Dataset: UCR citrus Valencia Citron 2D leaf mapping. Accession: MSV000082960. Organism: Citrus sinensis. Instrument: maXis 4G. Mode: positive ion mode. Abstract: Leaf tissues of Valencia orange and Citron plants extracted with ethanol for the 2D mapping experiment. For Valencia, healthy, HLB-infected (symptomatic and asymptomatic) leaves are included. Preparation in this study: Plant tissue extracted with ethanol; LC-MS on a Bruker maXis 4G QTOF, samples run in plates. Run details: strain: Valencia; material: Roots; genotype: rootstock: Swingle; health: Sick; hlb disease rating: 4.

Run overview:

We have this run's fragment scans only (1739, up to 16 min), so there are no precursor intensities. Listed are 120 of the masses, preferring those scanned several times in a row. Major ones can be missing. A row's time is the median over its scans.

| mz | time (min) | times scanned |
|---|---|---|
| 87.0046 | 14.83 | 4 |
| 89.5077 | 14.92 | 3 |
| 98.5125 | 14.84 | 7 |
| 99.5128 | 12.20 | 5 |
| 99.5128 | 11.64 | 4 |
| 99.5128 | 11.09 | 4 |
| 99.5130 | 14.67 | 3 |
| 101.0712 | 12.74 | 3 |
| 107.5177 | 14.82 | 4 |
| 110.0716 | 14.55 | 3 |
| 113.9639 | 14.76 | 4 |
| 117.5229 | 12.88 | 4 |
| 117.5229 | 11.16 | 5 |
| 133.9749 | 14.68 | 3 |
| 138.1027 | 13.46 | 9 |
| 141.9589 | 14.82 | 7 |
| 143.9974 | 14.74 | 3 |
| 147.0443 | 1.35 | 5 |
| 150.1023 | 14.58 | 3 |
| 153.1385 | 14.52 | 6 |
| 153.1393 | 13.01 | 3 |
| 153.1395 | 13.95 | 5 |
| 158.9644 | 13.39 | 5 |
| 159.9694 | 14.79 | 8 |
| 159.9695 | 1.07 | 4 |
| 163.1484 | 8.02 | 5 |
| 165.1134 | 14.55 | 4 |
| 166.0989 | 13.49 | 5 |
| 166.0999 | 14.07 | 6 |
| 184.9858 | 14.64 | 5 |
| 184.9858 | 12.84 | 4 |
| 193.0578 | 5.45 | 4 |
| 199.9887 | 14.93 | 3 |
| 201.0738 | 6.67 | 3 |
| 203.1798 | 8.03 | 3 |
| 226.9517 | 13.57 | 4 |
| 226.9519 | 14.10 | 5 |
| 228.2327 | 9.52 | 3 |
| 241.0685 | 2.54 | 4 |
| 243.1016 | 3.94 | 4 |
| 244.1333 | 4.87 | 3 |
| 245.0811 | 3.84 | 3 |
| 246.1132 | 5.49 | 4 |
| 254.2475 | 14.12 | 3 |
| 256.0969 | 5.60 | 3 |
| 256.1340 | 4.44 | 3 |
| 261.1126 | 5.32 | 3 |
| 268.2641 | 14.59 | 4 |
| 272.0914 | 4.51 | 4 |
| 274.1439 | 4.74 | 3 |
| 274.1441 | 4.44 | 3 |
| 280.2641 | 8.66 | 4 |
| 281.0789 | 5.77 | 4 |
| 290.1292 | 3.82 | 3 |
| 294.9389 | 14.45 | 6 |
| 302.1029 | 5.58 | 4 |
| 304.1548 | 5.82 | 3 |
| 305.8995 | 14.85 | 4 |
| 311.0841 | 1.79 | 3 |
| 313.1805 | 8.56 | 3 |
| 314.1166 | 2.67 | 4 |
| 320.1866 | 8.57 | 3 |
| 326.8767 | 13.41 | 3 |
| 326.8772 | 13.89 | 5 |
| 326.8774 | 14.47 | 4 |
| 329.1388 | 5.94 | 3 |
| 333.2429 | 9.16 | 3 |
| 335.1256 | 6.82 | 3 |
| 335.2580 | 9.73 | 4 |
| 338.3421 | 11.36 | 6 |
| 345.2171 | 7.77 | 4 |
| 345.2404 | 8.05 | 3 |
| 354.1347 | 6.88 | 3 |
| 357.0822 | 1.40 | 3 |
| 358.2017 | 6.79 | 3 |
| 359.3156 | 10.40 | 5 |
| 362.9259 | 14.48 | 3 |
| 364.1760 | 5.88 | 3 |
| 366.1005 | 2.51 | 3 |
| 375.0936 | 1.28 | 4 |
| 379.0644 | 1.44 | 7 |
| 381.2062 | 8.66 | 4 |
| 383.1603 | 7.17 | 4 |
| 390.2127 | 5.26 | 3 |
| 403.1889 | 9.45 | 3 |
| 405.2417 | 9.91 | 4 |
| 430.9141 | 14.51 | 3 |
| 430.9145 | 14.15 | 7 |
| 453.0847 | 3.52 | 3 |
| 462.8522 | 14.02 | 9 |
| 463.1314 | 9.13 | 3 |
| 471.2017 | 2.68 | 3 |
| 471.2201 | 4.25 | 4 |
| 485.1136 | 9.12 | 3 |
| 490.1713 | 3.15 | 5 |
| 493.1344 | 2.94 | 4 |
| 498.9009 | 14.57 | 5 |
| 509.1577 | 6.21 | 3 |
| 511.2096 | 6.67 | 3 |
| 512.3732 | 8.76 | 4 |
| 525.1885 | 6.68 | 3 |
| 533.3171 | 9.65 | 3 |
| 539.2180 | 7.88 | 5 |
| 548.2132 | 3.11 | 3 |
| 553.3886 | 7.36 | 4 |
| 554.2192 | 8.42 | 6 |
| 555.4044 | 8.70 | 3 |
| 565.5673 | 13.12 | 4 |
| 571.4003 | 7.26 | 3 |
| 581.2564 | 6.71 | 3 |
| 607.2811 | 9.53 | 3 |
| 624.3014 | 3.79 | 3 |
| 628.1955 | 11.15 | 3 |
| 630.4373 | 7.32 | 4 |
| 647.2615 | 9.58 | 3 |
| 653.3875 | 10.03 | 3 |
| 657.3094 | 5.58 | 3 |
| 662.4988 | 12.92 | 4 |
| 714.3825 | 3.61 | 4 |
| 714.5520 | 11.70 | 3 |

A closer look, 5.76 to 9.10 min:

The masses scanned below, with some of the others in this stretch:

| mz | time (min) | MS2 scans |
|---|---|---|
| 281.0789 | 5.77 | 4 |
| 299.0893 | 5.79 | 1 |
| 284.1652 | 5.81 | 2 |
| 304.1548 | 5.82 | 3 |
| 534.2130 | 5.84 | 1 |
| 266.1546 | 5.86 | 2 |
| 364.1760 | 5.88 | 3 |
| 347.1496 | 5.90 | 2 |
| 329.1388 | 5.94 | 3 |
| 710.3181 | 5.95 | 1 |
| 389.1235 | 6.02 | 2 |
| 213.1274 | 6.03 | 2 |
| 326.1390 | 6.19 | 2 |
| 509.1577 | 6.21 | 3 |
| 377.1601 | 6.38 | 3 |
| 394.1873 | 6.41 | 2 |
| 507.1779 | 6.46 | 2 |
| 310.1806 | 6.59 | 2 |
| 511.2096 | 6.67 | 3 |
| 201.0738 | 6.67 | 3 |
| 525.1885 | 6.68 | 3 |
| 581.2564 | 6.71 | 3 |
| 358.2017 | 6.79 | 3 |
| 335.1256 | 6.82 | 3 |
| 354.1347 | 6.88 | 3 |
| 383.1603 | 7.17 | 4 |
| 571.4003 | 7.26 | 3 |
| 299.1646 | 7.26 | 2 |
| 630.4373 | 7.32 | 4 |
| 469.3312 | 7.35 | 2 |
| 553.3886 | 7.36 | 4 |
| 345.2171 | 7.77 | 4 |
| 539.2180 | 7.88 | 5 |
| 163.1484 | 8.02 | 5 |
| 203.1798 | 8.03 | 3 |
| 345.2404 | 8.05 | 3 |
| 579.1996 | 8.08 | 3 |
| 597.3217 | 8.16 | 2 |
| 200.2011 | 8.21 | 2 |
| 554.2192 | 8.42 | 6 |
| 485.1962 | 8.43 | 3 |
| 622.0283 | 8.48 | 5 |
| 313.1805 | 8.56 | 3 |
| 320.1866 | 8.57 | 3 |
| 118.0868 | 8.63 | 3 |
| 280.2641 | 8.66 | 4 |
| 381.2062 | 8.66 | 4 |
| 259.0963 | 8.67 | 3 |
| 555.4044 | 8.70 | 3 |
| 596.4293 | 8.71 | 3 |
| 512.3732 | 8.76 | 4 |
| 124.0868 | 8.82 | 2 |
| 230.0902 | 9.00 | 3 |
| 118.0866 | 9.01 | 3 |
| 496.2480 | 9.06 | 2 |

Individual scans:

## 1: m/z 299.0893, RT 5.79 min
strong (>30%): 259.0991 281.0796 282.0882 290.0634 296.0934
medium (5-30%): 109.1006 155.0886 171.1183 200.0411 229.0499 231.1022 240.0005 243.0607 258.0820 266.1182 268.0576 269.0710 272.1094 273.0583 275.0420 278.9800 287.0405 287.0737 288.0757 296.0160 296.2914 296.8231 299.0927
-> Tentative composition C15H16NaO5+. Much of the strong signal is not assigned to this ion.

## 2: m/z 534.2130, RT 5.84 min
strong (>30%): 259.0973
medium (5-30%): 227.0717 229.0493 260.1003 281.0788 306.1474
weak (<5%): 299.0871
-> Tentative composition C30H32NO8+. (p = 0.68).
Fragment ions: m/z 229.0493 C13H9O4+ | m/z 259.0973 C15H15O4+

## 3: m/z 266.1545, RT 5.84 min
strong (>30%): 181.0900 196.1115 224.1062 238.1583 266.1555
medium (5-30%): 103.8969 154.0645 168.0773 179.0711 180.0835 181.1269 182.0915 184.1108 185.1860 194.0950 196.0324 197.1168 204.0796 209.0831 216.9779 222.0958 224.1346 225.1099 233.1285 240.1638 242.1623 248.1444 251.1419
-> Ion formula C18H20NO+; adduct and structure open. This scan alone may not settle the call. (p = 0.94).
Ranked candidates for C18H19NO [M+H]+: 0.11 N-methyl-3-phenyl-N-(2-phenylethyl)prop-2-enamide, CN(CCc1ccccc1)C(=O)C=Cc1ccccc1 | 0.05 3-phenyl-N-(2,4,6-trimethylphenyl)prop-2-enamide, Cc1cc(C)c(NC(=O)C=Cc2ccccc2)c(C)c1 | 0.05 3-phenyl-N-(4-propan-2-ylphenyl)prop-2-enamide, CC(C)c1ccc(NC(=O)C=Cc2ccccc2)cc1 | 0.79 other
Fragment ions: m/z 154.0645 C11H8N+ | m/z 196.1115 C14H14N+ (loss of C4H6O) | m/z 224.1062 C15H14NO+ (loss of C3H6) | m/z 238.1583 C17H20N+ (loss of CO) | m/z 248.1444 C18H18N+ (loss of H2O) | m/z 266.1555 precursor

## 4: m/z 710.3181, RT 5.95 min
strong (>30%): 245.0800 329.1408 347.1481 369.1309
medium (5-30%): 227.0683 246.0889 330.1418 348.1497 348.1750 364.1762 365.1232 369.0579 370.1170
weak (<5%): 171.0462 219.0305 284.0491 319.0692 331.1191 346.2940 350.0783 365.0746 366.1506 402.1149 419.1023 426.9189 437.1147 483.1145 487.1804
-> C38H48NO12+; most likely C19H22O6 as [2M+NH4]+. No structure assigned. (p = 0.92). Likely class: Coumarins and derivatives. This ion alone may not settle the call.
Fragment ions: m/z 245.0800 C14H13O4+ | m/z 329.1408 C22H19NO2+• | m/z 347.1481 C19H23O6+ | m/z 348.1750 C26H22N+ | m/z 364.1762 C19H26NO6+ | m/z 365.1232 C18H21O8+ | m/z 366.1506 C25H20NO2+

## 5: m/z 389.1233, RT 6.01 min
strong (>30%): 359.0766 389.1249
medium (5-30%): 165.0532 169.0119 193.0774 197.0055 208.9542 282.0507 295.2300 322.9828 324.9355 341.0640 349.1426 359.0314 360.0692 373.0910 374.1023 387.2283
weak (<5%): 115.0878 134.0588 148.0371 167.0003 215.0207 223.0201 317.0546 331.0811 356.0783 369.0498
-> Tentative composition C20H21O8+.

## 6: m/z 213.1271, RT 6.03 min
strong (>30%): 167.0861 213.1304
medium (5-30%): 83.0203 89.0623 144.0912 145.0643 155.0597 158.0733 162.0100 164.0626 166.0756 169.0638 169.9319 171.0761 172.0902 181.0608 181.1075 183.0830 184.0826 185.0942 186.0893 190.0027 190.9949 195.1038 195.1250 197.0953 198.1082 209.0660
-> Mass differences fit C2H6O to 167.0861, C5H8 to 145.0643.

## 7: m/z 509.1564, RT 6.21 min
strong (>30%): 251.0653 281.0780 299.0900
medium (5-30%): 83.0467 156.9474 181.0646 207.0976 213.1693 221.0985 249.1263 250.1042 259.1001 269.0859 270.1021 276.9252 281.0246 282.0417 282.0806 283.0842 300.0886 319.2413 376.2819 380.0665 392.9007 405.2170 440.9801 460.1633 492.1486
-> C29H26NaO7+; most likely C29H26O7 as [M+Na]+. No structure assigned. This scan alone may not settle the call. (p = 0.84).
Fragment ions: m/z 83.0467 C3H8NaO+ | m/z 181.0646 C13H9O+ | m/z 249.1263 C16H18NaO+ | m/z 270.1021 C18H15NaO+• | m/z 281.0780 C15H14NaO4+ | m/z 299.0900 C15H16NaO5+ | m/z 380.0665 C22H13NaO5+•

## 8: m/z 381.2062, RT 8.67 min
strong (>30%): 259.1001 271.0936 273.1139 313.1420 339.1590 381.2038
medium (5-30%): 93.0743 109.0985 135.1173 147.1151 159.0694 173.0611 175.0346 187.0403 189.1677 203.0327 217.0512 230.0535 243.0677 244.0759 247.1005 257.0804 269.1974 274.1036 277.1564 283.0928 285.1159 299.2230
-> Mass differences fit C3H6 to 339.1590. Small ions: 135.1173 C10H15+.

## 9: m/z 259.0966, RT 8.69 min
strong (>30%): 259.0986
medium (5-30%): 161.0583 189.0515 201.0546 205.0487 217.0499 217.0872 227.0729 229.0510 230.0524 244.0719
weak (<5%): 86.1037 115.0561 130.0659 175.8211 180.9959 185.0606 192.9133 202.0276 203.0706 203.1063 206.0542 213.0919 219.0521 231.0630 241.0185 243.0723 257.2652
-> Mass differences fit C2H2O to 217.0872, C3H6 to 217.0499, CH2O2 to 213.0919. Small ions: 130.0659 C9H8N+.

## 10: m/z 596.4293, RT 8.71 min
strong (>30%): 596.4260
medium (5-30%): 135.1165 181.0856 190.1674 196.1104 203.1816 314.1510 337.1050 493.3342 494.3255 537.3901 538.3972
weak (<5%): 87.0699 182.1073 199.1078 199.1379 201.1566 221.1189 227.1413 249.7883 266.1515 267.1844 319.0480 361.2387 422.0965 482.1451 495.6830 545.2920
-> Small ions: 135.1165 C10H15+. Candidate ion formulas, none certain: C30H63NO8P+, score 0.23.

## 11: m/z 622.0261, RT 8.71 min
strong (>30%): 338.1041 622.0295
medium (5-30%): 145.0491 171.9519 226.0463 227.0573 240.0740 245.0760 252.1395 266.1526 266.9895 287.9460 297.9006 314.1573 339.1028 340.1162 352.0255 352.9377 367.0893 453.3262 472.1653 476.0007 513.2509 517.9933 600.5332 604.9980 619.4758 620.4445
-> Mass differences fit NH3 to 604.9980.

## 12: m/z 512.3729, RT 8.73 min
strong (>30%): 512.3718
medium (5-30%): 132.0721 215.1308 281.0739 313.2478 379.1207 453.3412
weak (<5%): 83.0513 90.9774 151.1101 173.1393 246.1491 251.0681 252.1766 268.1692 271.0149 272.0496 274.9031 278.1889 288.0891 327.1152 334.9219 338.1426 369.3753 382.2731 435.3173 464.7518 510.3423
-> Tentative composition C32H50NO4+. This scan alone may not settle the call.

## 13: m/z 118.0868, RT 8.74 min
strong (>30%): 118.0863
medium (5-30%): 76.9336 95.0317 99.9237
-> Tentative composition C5H12NO2+. This scan alone may not settle the call.

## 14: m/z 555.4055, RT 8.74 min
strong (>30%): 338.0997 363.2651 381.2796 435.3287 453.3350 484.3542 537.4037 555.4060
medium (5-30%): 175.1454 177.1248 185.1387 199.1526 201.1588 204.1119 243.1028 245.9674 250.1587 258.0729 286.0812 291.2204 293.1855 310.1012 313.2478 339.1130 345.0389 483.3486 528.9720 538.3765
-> Tentative composition C35H55O5+. This scan alone may not settle the call.

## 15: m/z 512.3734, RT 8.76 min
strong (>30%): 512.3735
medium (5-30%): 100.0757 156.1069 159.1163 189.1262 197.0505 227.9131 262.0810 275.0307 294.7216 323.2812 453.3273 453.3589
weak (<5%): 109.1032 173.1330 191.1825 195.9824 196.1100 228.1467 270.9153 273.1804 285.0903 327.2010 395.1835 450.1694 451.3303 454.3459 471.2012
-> Tentative composition C32H50NO4+. This scan alone may not settle the call.

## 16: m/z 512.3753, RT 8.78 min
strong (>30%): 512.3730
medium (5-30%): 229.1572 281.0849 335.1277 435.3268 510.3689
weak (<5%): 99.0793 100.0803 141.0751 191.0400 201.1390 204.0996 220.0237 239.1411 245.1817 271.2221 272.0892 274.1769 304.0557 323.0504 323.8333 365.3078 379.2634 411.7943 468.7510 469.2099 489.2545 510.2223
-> Tentative composition C32H50NO4+. This scan alone may not settle the call.

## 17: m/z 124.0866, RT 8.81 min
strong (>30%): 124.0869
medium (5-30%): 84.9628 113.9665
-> Tentative composition C6H10N3+. This scan alone may not settle the call.

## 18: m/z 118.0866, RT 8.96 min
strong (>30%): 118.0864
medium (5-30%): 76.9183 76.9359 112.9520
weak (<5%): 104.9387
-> Tentative composition C5H12NO2+. This scan alone may not settle the call.

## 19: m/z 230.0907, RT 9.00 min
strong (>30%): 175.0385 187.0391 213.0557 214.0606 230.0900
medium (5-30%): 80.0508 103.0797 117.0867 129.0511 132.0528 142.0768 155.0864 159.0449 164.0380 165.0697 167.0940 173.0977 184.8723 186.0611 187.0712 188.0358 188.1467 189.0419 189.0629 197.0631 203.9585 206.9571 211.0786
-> Unknown.

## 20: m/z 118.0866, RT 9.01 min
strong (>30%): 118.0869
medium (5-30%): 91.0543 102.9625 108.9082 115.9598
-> Ion formula C5H12NO2+; adduct and structure open.

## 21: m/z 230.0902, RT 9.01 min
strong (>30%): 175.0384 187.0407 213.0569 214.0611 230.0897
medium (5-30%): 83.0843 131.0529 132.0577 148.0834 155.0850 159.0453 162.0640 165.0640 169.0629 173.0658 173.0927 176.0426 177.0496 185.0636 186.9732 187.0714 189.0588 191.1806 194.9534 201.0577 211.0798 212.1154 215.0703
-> Tentative composition C14H13O3+. What was isolated is the M+1 isotope of that ion.

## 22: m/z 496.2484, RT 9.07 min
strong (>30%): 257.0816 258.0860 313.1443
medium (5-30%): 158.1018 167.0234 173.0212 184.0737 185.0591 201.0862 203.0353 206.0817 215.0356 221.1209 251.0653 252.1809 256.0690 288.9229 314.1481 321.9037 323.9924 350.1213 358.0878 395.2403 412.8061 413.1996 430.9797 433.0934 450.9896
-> Candidate ion formulas, none certain: C24H38N3O6S+, score 0.09.

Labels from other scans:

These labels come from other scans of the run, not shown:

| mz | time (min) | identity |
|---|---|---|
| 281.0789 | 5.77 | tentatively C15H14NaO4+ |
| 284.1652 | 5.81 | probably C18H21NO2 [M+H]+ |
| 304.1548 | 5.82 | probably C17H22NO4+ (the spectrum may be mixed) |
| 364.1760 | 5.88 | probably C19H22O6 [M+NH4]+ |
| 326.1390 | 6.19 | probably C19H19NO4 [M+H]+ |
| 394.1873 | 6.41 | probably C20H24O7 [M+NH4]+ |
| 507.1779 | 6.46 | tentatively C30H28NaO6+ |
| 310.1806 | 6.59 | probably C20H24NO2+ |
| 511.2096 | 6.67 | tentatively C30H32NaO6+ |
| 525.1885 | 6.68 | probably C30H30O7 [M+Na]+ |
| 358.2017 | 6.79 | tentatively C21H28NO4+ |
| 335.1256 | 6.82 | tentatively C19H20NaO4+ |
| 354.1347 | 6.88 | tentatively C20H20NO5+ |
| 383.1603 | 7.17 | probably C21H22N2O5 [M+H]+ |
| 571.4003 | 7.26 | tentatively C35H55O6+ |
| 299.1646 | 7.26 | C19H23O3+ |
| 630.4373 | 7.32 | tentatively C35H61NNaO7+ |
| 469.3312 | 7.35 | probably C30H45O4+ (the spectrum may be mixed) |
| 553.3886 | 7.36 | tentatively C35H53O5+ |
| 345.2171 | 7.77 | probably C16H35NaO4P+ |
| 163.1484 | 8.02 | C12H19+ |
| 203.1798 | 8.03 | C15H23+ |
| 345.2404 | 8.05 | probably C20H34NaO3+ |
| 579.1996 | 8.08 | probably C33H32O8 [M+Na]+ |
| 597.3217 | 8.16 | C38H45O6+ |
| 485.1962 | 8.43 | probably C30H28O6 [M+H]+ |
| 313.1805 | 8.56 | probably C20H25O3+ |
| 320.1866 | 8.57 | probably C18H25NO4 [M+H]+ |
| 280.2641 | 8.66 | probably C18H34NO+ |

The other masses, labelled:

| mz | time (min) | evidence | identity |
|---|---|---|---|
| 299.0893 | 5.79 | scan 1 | tentatively C15H16NaO5+ (the spectrum may be mixed) |
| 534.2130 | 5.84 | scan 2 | tentatively C30H32NO8+ |
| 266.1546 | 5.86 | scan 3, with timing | probably [M+H-H2O]+ of the molecule that gives 284.1652 (C18H21NO2) |
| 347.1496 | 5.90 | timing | probably [M+H]+ of the molecule that gives 364.1760 (C19H22O6) |
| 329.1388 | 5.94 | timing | probably [M+H-H2O]+ of the molecule that gives 364.1760 (C19H22O6) |
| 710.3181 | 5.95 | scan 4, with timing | probably [2M+NH4]+ of the molecule that gives 364.1760 (C19H22O6) |
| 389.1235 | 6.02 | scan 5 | tentatively C20H21O8+ |
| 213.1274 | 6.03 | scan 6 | unknown |
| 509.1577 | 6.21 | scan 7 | probably C29H26O7 [M+Na]+ |
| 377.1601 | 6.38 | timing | probably [M+H]+ of the molecule that gives 394.1873 (C20H24O7) |
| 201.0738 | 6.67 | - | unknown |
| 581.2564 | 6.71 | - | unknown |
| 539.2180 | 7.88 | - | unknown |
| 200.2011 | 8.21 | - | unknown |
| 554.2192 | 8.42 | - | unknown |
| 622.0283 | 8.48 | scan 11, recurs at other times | unknown (perhaps background, or a peak's tail) |
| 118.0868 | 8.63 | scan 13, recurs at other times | tentatively C5H12NO2+ (perhaps background, or a peak's tail) |
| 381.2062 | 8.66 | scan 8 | unknown |
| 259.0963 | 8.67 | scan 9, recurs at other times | unknown (perhaps background, or a peak's tail) |
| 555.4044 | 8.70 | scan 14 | tentatively C35H55O5+ |
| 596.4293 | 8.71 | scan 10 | unknown |
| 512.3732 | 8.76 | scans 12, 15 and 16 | tentatively C32H50NO4+ |
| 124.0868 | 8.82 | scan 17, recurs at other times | tentatively C6H10N3+ (perhaps background, or a peak's tail) |
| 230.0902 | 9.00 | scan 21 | perhaps an isotope peak of C14H13O3+ |
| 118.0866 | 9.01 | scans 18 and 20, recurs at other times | tentatively C5H12NO2+ (perhaps background, or a peak's tail) |
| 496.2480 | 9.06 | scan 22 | unknown |

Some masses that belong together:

- At 5.81 min, 2 masses probably come from one molecule, C18H21NO2: 284.1652 [M+H]+ and 266.1546 [M+H-H2O]+.
- At 5.88 min, 4 masses probably come from one molecule, C19H22O6: 364.1760 [M+NH4]+, 347.1496 [M+H]+, 329.1388 [M+H-H2O]+ and 710.3181 [2M+NH4]+.
- At 6.41 min, 2 masses probably come from one molecule, C20H24O7: 394.1873 [M+NH4]+ and 377.1601 [M+H]+.